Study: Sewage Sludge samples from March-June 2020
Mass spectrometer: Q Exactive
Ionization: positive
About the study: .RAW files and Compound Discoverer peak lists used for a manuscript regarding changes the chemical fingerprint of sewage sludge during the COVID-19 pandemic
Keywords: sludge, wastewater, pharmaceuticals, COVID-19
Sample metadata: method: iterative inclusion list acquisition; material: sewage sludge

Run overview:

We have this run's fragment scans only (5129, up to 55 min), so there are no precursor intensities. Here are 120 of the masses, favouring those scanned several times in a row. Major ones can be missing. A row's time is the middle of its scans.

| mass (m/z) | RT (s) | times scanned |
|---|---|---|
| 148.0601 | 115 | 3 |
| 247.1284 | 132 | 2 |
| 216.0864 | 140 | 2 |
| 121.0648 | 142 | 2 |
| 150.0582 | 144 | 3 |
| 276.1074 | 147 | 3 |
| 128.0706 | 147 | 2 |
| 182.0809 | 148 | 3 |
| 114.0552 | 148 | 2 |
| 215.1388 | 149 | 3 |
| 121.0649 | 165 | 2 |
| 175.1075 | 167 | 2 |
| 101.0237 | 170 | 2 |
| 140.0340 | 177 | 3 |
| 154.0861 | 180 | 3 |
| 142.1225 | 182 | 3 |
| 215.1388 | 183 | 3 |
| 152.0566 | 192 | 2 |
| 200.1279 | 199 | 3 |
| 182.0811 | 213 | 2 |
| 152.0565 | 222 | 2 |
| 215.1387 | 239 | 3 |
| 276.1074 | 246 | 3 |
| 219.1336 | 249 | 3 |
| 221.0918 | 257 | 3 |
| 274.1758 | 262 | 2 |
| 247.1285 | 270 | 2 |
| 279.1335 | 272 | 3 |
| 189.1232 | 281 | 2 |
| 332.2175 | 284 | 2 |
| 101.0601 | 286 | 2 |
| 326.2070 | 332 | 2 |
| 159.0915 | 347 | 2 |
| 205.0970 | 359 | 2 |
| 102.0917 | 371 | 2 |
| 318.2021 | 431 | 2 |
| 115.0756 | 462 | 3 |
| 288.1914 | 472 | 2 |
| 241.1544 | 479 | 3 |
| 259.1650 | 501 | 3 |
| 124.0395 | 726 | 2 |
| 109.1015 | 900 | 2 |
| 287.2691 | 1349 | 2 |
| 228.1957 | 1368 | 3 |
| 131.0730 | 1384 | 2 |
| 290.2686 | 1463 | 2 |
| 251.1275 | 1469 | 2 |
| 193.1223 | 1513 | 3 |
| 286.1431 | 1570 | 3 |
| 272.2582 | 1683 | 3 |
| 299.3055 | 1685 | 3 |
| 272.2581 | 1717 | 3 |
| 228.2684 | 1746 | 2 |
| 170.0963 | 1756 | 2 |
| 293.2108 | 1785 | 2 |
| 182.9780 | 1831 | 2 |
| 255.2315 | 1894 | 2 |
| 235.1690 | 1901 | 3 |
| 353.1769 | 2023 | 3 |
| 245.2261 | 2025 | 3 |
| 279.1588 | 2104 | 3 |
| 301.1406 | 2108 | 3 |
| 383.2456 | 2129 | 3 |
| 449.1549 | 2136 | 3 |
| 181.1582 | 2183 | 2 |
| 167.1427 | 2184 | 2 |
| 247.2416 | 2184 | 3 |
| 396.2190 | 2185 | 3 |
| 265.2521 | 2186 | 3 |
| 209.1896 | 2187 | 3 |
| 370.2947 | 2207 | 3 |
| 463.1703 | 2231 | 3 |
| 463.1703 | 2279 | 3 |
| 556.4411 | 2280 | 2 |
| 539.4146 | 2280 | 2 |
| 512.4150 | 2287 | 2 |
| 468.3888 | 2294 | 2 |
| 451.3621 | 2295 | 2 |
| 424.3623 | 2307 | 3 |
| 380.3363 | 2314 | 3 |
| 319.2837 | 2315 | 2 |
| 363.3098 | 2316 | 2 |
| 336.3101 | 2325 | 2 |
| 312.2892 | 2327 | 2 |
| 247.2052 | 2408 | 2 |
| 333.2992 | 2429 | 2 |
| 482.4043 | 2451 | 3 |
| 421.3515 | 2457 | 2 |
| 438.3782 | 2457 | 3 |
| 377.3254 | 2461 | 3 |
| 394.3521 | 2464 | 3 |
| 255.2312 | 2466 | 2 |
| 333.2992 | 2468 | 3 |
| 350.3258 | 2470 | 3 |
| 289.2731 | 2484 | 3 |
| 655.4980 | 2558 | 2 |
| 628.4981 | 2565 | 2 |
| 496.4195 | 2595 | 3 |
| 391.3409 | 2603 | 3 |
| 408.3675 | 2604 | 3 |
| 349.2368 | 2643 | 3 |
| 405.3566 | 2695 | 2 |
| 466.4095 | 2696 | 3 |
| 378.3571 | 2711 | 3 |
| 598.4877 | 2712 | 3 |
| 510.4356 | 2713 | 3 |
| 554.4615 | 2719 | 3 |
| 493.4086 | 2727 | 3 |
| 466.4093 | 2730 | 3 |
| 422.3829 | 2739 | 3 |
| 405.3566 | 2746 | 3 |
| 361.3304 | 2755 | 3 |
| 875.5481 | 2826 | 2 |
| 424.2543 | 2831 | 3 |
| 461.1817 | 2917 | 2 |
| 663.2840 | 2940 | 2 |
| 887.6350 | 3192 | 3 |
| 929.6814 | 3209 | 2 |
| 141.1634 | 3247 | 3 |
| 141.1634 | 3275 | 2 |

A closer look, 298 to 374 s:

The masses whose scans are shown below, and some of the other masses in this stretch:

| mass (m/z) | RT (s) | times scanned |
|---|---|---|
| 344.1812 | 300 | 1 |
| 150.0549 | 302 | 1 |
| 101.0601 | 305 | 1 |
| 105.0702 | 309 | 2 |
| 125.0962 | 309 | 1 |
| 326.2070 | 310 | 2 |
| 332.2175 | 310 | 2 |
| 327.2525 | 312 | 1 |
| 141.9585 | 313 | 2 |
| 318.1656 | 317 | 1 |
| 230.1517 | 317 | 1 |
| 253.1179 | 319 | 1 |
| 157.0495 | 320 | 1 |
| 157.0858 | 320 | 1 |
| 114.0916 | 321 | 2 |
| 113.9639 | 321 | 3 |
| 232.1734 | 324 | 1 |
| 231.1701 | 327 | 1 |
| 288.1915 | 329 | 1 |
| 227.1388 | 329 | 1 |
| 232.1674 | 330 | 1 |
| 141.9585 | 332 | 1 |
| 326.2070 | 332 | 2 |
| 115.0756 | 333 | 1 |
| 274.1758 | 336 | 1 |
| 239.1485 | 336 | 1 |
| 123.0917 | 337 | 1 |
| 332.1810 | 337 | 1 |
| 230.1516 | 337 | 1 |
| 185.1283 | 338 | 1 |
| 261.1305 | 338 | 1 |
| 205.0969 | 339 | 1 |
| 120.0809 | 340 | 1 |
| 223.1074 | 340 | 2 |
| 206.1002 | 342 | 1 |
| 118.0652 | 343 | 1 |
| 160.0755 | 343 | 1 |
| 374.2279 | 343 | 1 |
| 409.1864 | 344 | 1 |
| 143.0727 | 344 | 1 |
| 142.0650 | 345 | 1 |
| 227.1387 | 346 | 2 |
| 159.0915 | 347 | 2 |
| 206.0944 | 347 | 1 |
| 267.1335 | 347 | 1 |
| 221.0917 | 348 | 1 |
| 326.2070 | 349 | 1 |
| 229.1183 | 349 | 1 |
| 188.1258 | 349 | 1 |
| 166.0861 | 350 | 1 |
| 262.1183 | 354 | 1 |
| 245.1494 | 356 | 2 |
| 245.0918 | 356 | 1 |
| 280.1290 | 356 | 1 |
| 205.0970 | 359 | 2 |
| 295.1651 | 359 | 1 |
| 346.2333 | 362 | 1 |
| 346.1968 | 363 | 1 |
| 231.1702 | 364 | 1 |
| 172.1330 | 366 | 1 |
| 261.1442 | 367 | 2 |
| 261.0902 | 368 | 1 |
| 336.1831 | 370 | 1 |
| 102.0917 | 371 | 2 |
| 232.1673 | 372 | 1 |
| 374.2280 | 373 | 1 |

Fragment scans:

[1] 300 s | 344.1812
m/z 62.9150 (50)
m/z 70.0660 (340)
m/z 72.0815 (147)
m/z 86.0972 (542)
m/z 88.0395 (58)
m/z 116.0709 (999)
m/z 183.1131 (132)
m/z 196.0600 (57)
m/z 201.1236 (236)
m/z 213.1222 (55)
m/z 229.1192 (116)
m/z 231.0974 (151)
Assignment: Ion C15H26N3O6+, likely [M+H]+ of C15H25N3O6; structure open. Likely class: Polypeptides.
Peak formulas, by exact mass:
- 70.0660 C4H8N+
- 72.0815 C4H10N+
- 86.0972 C5H12N+
- 88.0395 C3H6NO2+
- 116.0709 C5H10NO2+
- 183.1131 C9H15N2O2+
- 201.1236 C9H17N2O3+
- 229.1192 C10H17N2O4+
- 231.0974 C9H15N2O5+
Chance of each structure for C15H25N3O6 [M+H]+:
- 18% Ile-Asp-Pro, CCC(C)C(N)C(=O)NC(CC(=O)O)C(=O)N1CCCC1C(=O)O
- 17% Leu-Asp-Pro, CC(C)CC(N)C(=O)NC(CC(=O)O)C(=O)N1CCCC1C(=O)O
- 65% none of these

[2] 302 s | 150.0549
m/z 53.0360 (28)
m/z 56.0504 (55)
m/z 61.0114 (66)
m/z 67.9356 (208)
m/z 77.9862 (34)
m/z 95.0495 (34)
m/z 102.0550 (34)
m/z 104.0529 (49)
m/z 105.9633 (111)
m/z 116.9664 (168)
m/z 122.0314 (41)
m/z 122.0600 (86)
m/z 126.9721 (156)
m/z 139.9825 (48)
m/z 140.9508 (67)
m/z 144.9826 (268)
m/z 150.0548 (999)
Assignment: Ion formula probably C8H8NO2+. This spectrum alone may not be enough to confirm it.

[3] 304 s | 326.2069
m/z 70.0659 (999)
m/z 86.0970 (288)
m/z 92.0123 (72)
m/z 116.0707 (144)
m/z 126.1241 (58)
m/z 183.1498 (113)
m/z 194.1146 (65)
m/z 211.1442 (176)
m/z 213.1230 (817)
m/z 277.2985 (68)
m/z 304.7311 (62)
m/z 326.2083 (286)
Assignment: Tentatively Ile-Pro-Pro, CCC(C)C(N)C(=O)N1CCCC1C(=O)N1CCCC1C(=O)O or a related isomer (C16H27N3O4, [M+H]+). Likely class: Polypeptides.
Peak formulas, by exact mass:
- 70.0659 C4H8N+
- 86.0970 C5H12N+
- 116.0707 C5H10NO2+
- 183.1498 C10H19N2O+
- 194.1146 C6H16N3O4+
- 211.1442 C11H19N2O2+
- 213.1230 C10H17N2O3+
- 326.2083 C16H28N3O4+ (precursor)

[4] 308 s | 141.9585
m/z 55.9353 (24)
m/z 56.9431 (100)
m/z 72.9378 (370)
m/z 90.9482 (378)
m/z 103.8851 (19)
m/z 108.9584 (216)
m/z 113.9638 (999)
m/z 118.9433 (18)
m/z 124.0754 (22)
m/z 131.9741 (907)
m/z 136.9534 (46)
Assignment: Reads as inorganic or metal-containing ion.

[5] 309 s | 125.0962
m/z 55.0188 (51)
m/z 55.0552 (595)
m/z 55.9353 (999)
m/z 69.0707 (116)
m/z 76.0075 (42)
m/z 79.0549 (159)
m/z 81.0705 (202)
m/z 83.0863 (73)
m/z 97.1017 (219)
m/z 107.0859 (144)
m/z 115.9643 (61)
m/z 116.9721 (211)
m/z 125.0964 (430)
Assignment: Ion formula C8H13O+; adduct and structure open.
Peak formulas, by exact mass:
- 55.0188 C3H3O+
- 55.0552 C4H7+
- 69.0707 C5H9+
- 79.0549 C6H7+
- 81.0705 C6H9+
- 83.0863 C6H11+
- 97.1017 C7H13+
- 107.0859 C8H11+
- 125.0964 C8H13O+ (precursor)

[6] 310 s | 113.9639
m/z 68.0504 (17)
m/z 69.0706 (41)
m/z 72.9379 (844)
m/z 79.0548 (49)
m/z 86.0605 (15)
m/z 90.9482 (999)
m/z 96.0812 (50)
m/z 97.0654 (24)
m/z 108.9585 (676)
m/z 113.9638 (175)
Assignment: Likely iron adduct ion: FeC2H4NO+.

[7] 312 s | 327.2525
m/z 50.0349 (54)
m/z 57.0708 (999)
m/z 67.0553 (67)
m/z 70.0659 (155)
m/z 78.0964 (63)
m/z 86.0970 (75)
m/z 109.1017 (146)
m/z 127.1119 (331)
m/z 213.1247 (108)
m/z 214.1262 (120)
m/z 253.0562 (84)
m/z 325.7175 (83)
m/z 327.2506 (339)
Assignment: Small ions: 127.1119 C8H15O+, 109.1017 C8H13+, 86.0970 C5H12N+.

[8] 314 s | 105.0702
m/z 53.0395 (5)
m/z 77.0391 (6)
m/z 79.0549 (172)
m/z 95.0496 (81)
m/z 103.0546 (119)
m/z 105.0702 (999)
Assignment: Ion formula C8H9+; adduct and structure open.

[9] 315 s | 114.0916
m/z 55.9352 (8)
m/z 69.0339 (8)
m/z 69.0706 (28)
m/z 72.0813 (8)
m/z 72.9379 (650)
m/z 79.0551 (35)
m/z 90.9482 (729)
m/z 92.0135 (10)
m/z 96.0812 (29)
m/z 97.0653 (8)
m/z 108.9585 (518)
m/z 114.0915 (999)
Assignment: Ion formula probably C6H12NO+. Much of the strong signal is not assigned to this ion.

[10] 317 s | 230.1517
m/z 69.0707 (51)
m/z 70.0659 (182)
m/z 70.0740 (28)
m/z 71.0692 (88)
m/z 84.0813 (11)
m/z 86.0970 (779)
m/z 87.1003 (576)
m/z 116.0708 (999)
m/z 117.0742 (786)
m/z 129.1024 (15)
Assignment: Small ions: 116.0708 C5H10NO2+, 86.0970 C5H12N+. Commonly read as 86.0970 (leucine or isoleucine immonium), though other structures fit.

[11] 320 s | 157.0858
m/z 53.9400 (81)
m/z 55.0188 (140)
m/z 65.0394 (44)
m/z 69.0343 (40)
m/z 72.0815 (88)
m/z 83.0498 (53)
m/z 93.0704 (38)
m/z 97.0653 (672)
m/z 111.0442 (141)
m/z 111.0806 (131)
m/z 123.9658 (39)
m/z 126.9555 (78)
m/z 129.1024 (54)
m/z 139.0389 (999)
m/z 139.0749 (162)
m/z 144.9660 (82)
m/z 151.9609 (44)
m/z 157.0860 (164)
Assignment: Ion formula C8H13O3+; adduct and structure open.
Peak formulas, by exact mass:
- 55.0188 C3H3O+
- 65.0394 C5H5+
- 69.0343 C4H5O+
- 83.0498 C5H7O+
- 97.0653 C6H9O+
- 111.0442 C6H7O2+
- 111.0806 C7H11O+
- 139.0749 C8H11O2+
- 157.0860 C8H13O3+ (precursor)
Chance of each structure for C8H12O3 [M+H]+:
- 5% acetyl (E)-hex-3-enoate, CCC=CCC(=O)OC(C)=O
- 4% [(E)-4-hydroxybut-2-enyl] cyclopropanecarboxylate, O=C(OCC=CCO)C1CC1
- 4% CC=CC(=O)OCC=CCO (in silico)
- 87% none of these

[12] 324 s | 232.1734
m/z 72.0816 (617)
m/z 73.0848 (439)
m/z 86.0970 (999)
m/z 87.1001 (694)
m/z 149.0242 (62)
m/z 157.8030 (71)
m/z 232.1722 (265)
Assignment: Tentatively ValylIsoleucine, CCC(C)C(NC(=O)C(N)C(C)C)C(=O)O or a related isomer (C11H22N2O3, [M+H]+). Likely class: Carboxylic acids and derivatives. The selected precursor is its M+1 isotope peak.

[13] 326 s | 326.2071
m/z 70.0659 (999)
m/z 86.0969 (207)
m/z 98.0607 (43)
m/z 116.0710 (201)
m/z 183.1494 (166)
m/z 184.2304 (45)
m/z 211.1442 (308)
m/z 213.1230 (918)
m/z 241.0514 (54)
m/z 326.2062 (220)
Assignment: Tentatively Ile-Pro-Pro, CCC(C)C(N)C(=O)N1CCCC1C(=O)N1CCCC1C(=O)O or a related isomer (C16H27N3O4, [M+H]+). Likely class: Polypeptides.
Peak formulas, by exact mass:
- 70.0659 C4H8N+
- 86.0969 C5H12N+
- 98.0607 C5H8NO+
- 116.0710 C5H10NO2+
- 183.1494 C10H19N2O+
- 211.1442 C11H19N2O2+
- 213.1230 C10H17N2O3+
- 326.2062 C16H28N3O4+ (precursor)

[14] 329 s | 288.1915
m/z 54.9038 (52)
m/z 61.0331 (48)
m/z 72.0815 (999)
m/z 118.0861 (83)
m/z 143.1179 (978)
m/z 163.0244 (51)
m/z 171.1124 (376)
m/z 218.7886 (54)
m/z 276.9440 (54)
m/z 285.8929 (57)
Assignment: Likely Ala-Val-Val, CC(N)C(=O)NC(C(=O)NC(C(=O)O)C(C)C)C(C)C or a close isomer (C13H25N3O4, [M+H]+).
Peak formulas, by exact mass:
- 72.0815 C4H10N+
- 118.0861 C5H12NO2+
- 143.1179 C7H15N2O+
- 171.1124 C8H15N2O2+

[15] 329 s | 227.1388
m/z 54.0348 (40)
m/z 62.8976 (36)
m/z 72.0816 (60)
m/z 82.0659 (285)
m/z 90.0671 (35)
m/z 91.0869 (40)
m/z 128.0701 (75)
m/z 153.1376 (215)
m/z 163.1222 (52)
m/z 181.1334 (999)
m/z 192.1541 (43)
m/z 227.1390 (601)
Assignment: Ion C11H19N2O3+, likely [M+H]+ of C11H18N2O3; structure open. Likely class: Carboxylic acids and derivatives.
Peak formulas, by exact mass:
- 54.0348 C3H4N+
- 72.0816 C4H10N+
- 82.0659 C5H8N+
- 128.0701 C6H10NO2+
- 181.1334 C10H17N2O+
- 227.1390 C11H19N2O3+ (precursor)
Chance of each structure for C11H18N2O3 [M+H]+:
- 17% CC(C)C(NC(=O)C1=NCCCC1)C(=O)O (in silico)
- 83% none of these

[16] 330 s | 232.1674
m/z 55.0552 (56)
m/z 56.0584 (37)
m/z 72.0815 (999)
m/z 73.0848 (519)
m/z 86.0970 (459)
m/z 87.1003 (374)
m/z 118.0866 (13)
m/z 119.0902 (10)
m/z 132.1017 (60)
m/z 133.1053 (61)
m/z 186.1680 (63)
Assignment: Small ions: 86.0970 C5H12N+, 72.0815 C4H10N+. Commonly read as 86.0970 (leucine or isoleucine immonium), though other structures fit.

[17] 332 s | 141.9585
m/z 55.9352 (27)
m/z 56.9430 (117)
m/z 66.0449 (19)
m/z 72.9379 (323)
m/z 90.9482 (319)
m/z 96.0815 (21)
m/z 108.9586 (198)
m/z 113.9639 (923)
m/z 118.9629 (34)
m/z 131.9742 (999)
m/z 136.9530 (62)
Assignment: Reads as inorganic or metal-containing ion.

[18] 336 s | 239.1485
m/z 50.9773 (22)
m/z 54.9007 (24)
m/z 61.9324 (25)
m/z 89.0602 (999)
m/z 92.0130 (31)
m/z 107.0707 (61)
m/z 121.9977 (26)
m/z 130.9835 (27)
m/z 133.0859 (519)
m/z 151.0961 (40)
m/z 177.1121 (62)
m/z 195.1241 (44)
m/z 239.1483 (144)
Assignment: [M+H]+ of C10H22O6, probably pentaethylene glycol, OCCOCCOCCOCCOCCO. Likely class: Organooxygen compounds.
Peak formulas, by exact mass:
- 89.0602 C4H9O2+ from *CCOCCO
- 107.0707 C4H11O3+ from *OCCOCCO
- 133.0859 C6H13O3+ from *CCOCCOCCO
- 177.1121 C8H17O4+ from *CCOCCOCCOCCO
- 195.1241 C8H19O5+
- 239.1483 C10H23O6+ (precursor)
Chance of each structure for C10H22O6 [M+H]+:
- 90% pentaethylene glycol, OCCOCCOCCOCCOCCO
- 10% none of these

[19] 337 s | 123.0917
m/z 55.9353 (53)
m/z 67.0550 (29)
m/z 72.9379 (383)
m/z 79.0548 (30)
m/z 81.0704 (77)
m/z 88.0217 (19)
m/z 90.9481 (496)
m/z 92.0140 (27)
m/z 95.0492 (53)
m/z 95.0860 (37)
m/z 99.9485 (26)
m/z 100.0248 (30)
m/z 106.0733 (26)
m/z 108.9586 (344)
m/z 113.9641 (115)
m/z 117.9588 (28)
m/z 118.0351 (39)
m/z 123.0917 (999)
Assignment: Ion formula probably C7H11N2+. This spectrum alone may not be enough to confirm it. Much of the strong signal is not assigned to this ion.

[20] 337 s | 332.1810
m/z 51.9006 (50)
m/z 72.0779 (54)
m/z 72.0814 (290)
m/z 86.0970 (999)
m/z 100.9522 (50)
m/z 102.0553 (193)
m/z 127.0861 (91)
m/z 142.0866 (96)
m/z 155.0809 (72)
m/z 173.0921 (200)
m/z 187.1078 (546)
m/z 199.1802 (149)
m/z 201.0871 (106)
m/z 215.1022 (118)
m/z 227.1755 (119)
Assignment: Ion C14H26N3O6+, likely [M+H]+ of C14H25N3O6; structure open.
Peak formulas, by exact mass:
- 72.0814 C4H10N+
- 86.0970 C5H12N+
- 102.0553 C4H8NO2+
- 127.0861 C6H11N2O+
- 142.0866 C7H12NO2+
- 173.0921 C7H13N2O3+
- 187.1078 C8H15N2O3+
- 199.1802 C11H23N2O+
- 201.0871 C8H13N2O4+
- 227.1755 C12H23N2O2+
Chance of each structure for C14H25N3O6 [M+H]+:
- 14% Asp-Val-Val, CC(C)C(NC(=O)C(NC(=O)C(N)CC(=O)O)C(C)C)C(=O)O
- 86% none of these

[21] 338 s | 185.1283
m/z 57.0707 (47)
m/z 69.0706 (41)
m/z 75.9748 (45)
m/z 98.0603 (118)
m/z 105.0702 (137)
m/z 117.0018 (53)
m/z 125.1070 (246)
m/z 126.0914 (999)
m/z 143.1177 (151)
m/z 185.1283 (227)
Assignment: [M+H]+ of C9H16N2O2, probably N-[3-(2-oxopyrrolidin-1-yl)propyl]acetamide, CC(=O)NCCCN1CCCC1=O. Likely class: Pyrrolidines.
Peak formulas, by exact mass:
- 57.0707 C4H9+
- 69.0706 C5H9+
- 98.0603 C5H8NO+
- 105.0702 C8H9+
- 125.1070 C7H13N2+
- 126.0914 C7H12NO+ from *CCCN1CCCC1=O
- 143.1177 C7H15N2O+
- 185.1283 C9H17N2O2+ (precursor)
Chance of each structure for C9H16N2O2 [M+H]+:
- 75% N-[3-(2-oxopyrrolidin-1-yl)propyl]acetamide, CC(=O)NCCCN1CCCC1=O
- 25% none of these

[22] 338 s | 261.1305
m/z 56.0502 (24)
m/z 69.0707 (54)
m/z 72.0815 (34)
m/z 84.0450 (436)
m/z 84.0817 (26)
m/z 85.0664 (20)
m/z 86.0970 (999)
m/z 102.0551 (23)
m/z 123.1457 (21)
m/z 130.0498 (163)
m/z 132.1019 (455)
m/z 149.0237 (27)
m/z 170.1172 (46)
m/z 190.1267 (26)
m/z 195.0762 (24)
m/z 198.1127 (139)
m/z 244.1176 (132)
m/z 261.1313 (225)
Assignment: Elutes with scan 18, and together they fit one molecule, C10H22O6, as [M+H]+ there and [M+Na]+ here. Without that clue: Small ions: 132.1019 C6H14NO2+.

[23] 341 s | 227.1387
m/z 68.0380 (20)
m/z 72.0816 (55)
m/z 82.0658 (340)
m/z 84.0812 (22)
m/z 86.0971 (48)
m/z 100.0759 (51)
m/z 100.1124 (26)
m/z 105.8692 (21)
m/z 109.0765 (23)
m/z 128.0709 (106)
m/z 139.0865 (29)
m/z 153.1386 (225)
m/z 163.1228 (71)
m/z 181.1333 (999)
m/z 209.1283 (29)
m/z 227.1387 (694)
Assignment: Ion C11H19N2O3+, likely [M+H]+ of C11H18N2O3; structure open. Likely class: Carboxylic acids and derivatives.
Peak formulas, by exact mass:
- 72.0816 C4H10N+
- 82.0658 C5H8N+
- 86.0971 C5H12N+
- 100.0759 C5H10NO+
- 128.0709 C6H10NO2+
- 153.1386 C9H17N2+
- 163.1228 C10H15N2+
- 181.1333 C10H17N2O+
- 227.1387 C11H19N2O3+ (precursor)
Chance of each structure for C11H18N2O3 [M+H]+:
- 17% CC(C)C(NC(=O)C1=NCCCC1)C(=O)O (in silico)
- 83% none of these

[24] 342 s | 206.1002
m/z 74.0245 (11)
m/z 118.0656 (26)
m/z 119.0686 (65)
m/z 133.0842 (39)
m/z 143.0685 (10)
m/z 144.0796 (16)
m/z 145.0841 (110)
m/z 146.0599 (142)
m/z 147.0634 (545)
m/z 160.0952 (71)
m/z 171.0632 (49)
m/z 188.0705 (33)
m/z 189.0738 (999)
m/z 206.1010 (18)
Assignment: Ion formula C11H13N2O2+; adduct and structure open. The selected precursor is its M+1 isotope peak.

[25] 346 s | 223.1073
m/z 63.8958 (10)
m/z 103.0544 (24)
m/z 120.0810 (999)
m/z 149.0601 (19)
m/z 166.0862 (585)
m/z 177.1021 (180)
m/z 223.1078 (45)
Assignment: [M+H]+ of C11H14N2O3: Glycyl-phenylalanine, NCC(=O)NC(Cc1ccccc1)C(=O)O, or an isomer much like it.
Peak formulas, by exact mass:
- 120.0810 C8H10N+
- 166.0862 C9H12NO2+
- 177.1021 C10H13N2O+
- 223.1078 C11H15N2O3+ (precursor)

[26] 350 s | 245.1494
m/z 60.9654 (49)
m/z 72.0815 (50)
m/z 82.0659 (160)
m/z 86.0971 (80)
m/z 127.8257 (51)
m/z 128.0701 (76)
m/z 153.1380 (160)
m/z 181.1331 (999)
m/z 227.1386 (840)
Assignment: Ion formula C11H21N2O4+; adduct and structure open. Another ion of the same compound would help confirm this.
Peak formulas, by exact mass:
- 72.0815 C4H10N+
- 82.0659 C5H8N+
- 86.0971 C5H12N+
- 128.0701 C6H10NO2+
- 181.1331 C10H17N2O+

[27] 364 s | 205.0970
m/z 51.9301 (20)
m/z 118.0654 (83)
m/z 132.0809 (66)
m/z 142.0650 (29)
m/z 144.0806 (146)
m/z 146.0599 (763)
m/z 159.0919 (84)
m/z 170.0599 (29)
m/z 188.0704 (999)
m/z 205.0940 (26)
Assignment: Putatively Tryptophan (C11H12N2O2, [M+H]+): NC(Cc1c[nH]c2ccccc12)C(=O)O Alternative with the same formula: O=C(O)CNCc1c[nH]c2ccccc12. Compound class: Indoles and derivatives.
Peak formulas, by exact mass:
- 118.0654 C8H8N+
- 132.0809 C9H10N+
- 142.0650 C10H8N+
- 144.0806 C10H10N+
- 146.0599 C9H8NO+
- 159.0919 C10H11N2+
- 170.0599 C11H8NO+
- 188.0704 C11H10NO2+

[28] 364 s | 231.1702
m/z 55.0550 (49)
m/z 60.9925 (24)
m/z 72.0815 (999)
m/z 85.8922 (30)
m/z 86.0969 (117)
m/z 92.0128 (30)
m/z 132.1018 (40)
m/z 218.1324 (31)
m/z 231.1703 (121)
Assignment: Ion C11H23N2O3+, likely [M+H]+ of C11H22N2O3; structure open. Likely class: Carboxylic acids and derivatives.
Peak formulas, by exact mass:
- 55.0550 C4H7+
- 72.0815 C4H10N+
- 86.0969 C5H12N+
- 132.1018 C6H14NO2+
- 231.1703 C11H23N2O3+ (precursor)
Chance of each structure for C11H22N2O3 [M+H]+:
- 8% Valylleucine, CC(C)CC(NC(=O)C(N)C(C)C)C(=O)O
- 5% ValylIsoleucine, CCC(C)C(NC(=O)C(N)C(C)C)C(=O)O
- 87% none of these

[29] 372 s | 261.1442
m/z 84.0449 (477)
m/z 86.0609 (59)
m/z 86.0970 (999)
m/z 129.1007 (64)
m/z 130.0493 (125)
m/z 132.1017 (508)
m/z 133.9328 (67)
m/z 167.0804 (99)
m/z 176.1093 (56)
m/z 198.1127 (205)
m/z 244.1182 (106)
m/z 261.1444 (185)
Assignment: [M+H]+, C11H20N2O5, CC(C)CC(NC(=O)CCC(N)C(=O)O)C(=O)O, gamma-Glutamylleucine [level 2] Regioisomers cannot be ruled out by MS2.
Peak formulas, by exact mass:
- 84.0449 C4H6NO+
- 86.0609 C4H8NO+
- 86.0970 C5H12N+
- 130.0493 C5H8NO3+
- 132.1017 C6H14NO2+
- 198.1127 C10H16NO3+
- 244.1182 C11H18NO5+
- 261.1444 C11H21N2O5+ (precursor)

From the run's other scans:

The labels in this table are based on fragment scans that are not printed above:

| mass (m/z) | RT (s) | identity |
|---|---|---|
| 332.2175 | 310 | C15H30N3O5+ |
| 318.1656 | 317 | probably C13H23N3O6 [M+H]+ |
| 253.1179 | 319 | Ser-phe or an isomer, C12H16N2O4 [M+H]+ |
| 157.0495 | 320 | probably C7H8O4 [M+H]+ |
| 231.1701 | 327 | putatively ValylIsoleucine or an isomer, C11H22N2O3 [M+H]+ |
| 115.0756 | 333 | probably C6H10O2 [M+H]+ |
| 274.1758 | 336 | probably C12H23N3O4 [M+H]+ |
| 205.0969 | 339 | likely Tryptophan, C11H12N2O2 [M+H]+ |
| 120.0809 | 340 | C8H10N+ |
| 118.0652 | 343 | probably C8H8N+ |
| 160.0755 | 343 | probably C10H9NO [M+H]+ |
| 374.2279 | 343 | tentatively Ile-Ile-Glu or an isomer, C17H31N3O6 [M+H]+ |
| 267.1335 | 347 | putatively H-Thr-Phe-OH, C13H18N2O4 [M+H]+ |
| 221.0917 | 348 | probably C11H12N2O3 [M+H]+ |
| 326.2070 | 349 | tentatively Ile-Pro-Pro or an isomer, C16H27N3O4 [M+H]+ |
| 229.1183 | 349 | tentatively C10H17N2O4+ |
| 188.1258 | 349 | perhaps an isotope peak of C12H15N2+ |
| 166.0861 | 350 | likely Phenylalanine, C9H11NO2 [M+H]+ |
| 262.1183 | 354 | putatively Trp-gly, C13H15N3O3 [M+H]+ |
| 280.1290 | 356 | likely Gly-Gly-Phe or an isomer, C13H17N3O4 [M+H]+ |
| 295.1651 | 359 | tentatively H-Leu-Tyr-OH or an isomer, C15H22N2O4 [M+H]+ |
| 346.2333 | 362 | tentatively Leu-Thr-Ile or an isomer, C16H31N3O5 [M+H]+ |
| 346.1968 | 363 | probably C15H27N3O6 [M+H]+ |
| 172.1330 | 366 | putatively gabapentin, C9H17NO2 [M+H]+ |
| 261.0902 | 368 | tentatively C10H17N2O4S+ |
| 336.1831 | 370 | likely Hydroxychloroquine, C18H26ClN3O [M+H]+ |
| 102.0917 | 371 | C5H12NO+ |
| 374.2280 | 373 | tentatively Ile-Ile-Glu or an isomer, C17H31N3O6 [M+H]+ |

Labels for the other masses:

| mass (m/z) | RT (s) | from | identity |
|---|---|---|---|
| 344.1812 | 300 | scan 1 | probably C15H25N3O6 [M+H]+ |
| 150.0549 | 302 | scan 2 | tentatively C8H8NO2+ |
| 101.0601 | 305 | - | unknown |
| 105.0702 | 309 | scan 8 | probably C8H9+ |
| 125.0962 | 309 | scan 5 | C8H13O+ |
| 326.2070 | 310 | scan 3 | tentatively Ile-Pro-Pro or an isomer, C16H27N3O4 [M+H]+ |
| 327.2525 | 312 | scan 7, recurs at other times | unknown (perhaps background, or a peak's tail) |
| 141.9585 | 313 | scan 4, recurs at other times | probably an inorganic or metal-containing ion (perhaps background, or a peak's tail) |
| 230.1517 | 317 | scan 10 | unknown |
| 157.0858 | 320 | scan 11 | C8H13O3+ |
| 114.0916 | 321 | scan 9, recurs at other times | tentatively C6H12NO+ (the spectrum may be mixed) (perhaps background, or a peak's tail) |
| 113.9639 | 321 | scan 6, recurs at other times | probably an iron adduct ion (perhaps background, or a peak's tail) |
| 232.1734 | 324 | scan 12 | perhaps an isotope peak of C11H23N2O3+ |
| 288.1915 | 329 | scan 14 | likely Ala-Val-Val or an isomer, C13H25N3O4 [M+H]+ |
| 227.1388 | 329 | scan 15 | probably C11H18N2O3 [M+H]+ |
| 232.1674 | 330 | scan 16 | unknown |
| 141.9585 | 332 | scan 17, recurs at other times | probably an inorganic or metal-containing ion (perhaps background, or a peak's tail) |
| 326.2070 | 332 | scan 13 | tentatively Ile-Pro-Pro or an isomer, C16H27N3O4 [M+H]+ |
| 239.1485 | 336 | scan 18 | likely pentaethylene glycol, C10H22O6 [M+H]+, usually a lab contaminant |
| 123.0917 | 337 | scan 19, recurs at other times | tentatively C7H11N2+ (the spectrum may be mixed) (perhaps background, or a peak's tail) |
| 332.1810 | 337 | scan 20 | probably C14H25N3O6 [M+H]+ |
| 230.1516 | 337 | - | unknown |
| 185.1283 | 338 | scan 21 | likely N-[3-(2-oxopyrrolidin-1-yl)propyl]acetamide, C9H16N2O2 [M+H]+ |
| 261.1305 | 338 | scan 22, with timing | probably [M+Na]+ of the molecule that gives 239.1485 (likely pentaethylene glycol), usually a lab contaminant |
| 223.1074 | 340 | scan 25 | Glycyl-phenylalanine or an isomer, C11H14N2O3 [M+H]+ |
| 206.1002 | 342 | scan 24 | perhaps an isotope peak of C11H13N2O2+ |
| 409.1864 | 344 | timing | probably [2M+H]+ of the molecule that gives 205.0969 (likely Tryptophan) |
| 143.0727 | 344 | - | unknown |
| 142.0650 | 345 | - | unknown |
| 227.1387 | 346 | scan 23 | probably C11H18N2O3 [M+H]+ |
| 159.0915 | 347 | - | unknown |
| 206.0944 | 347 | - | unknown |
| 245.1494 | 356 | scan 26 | probably C11H21N2O4+ |
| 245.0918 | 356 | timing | probably [M+H-NH3]+ of the molecule that gives 262.1183 (putatively Trp-gly) |
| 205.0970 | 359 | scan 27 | putatively Tryptophan or an isomer, C11H12N2O2 [M+H]+ |
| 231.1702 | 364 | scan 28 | probably C11H22N2O3 [M+H]+ |
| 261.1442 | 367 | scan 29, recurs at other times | putatively gamma-Glutamylleucine or an isomer, C11H20N2O5 [M+H]+ (perhaps background, or a peak's tail) |
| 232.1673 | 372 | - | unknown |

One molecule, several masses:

- At 336 s, 2 masses probably come from one molecule, likely pentaethylene glycol (C10H22O6), usually a lab contaminant: 239.1485 [M+H]+ and 261.1305 [M+Na]+.
- At 339 s, 2 masses probably come from one molecule, likely Tryptophan (C11H12N2O2): 205.0969 [M+H]+ and 409.1864 [2M+H]+.
- At 354 s, 2 masses probably come from one molecule, putatively Trp-gly (C13H15N3O3): 262.1183 [M+H]+ and 245.0918 [M+H-NH3]+.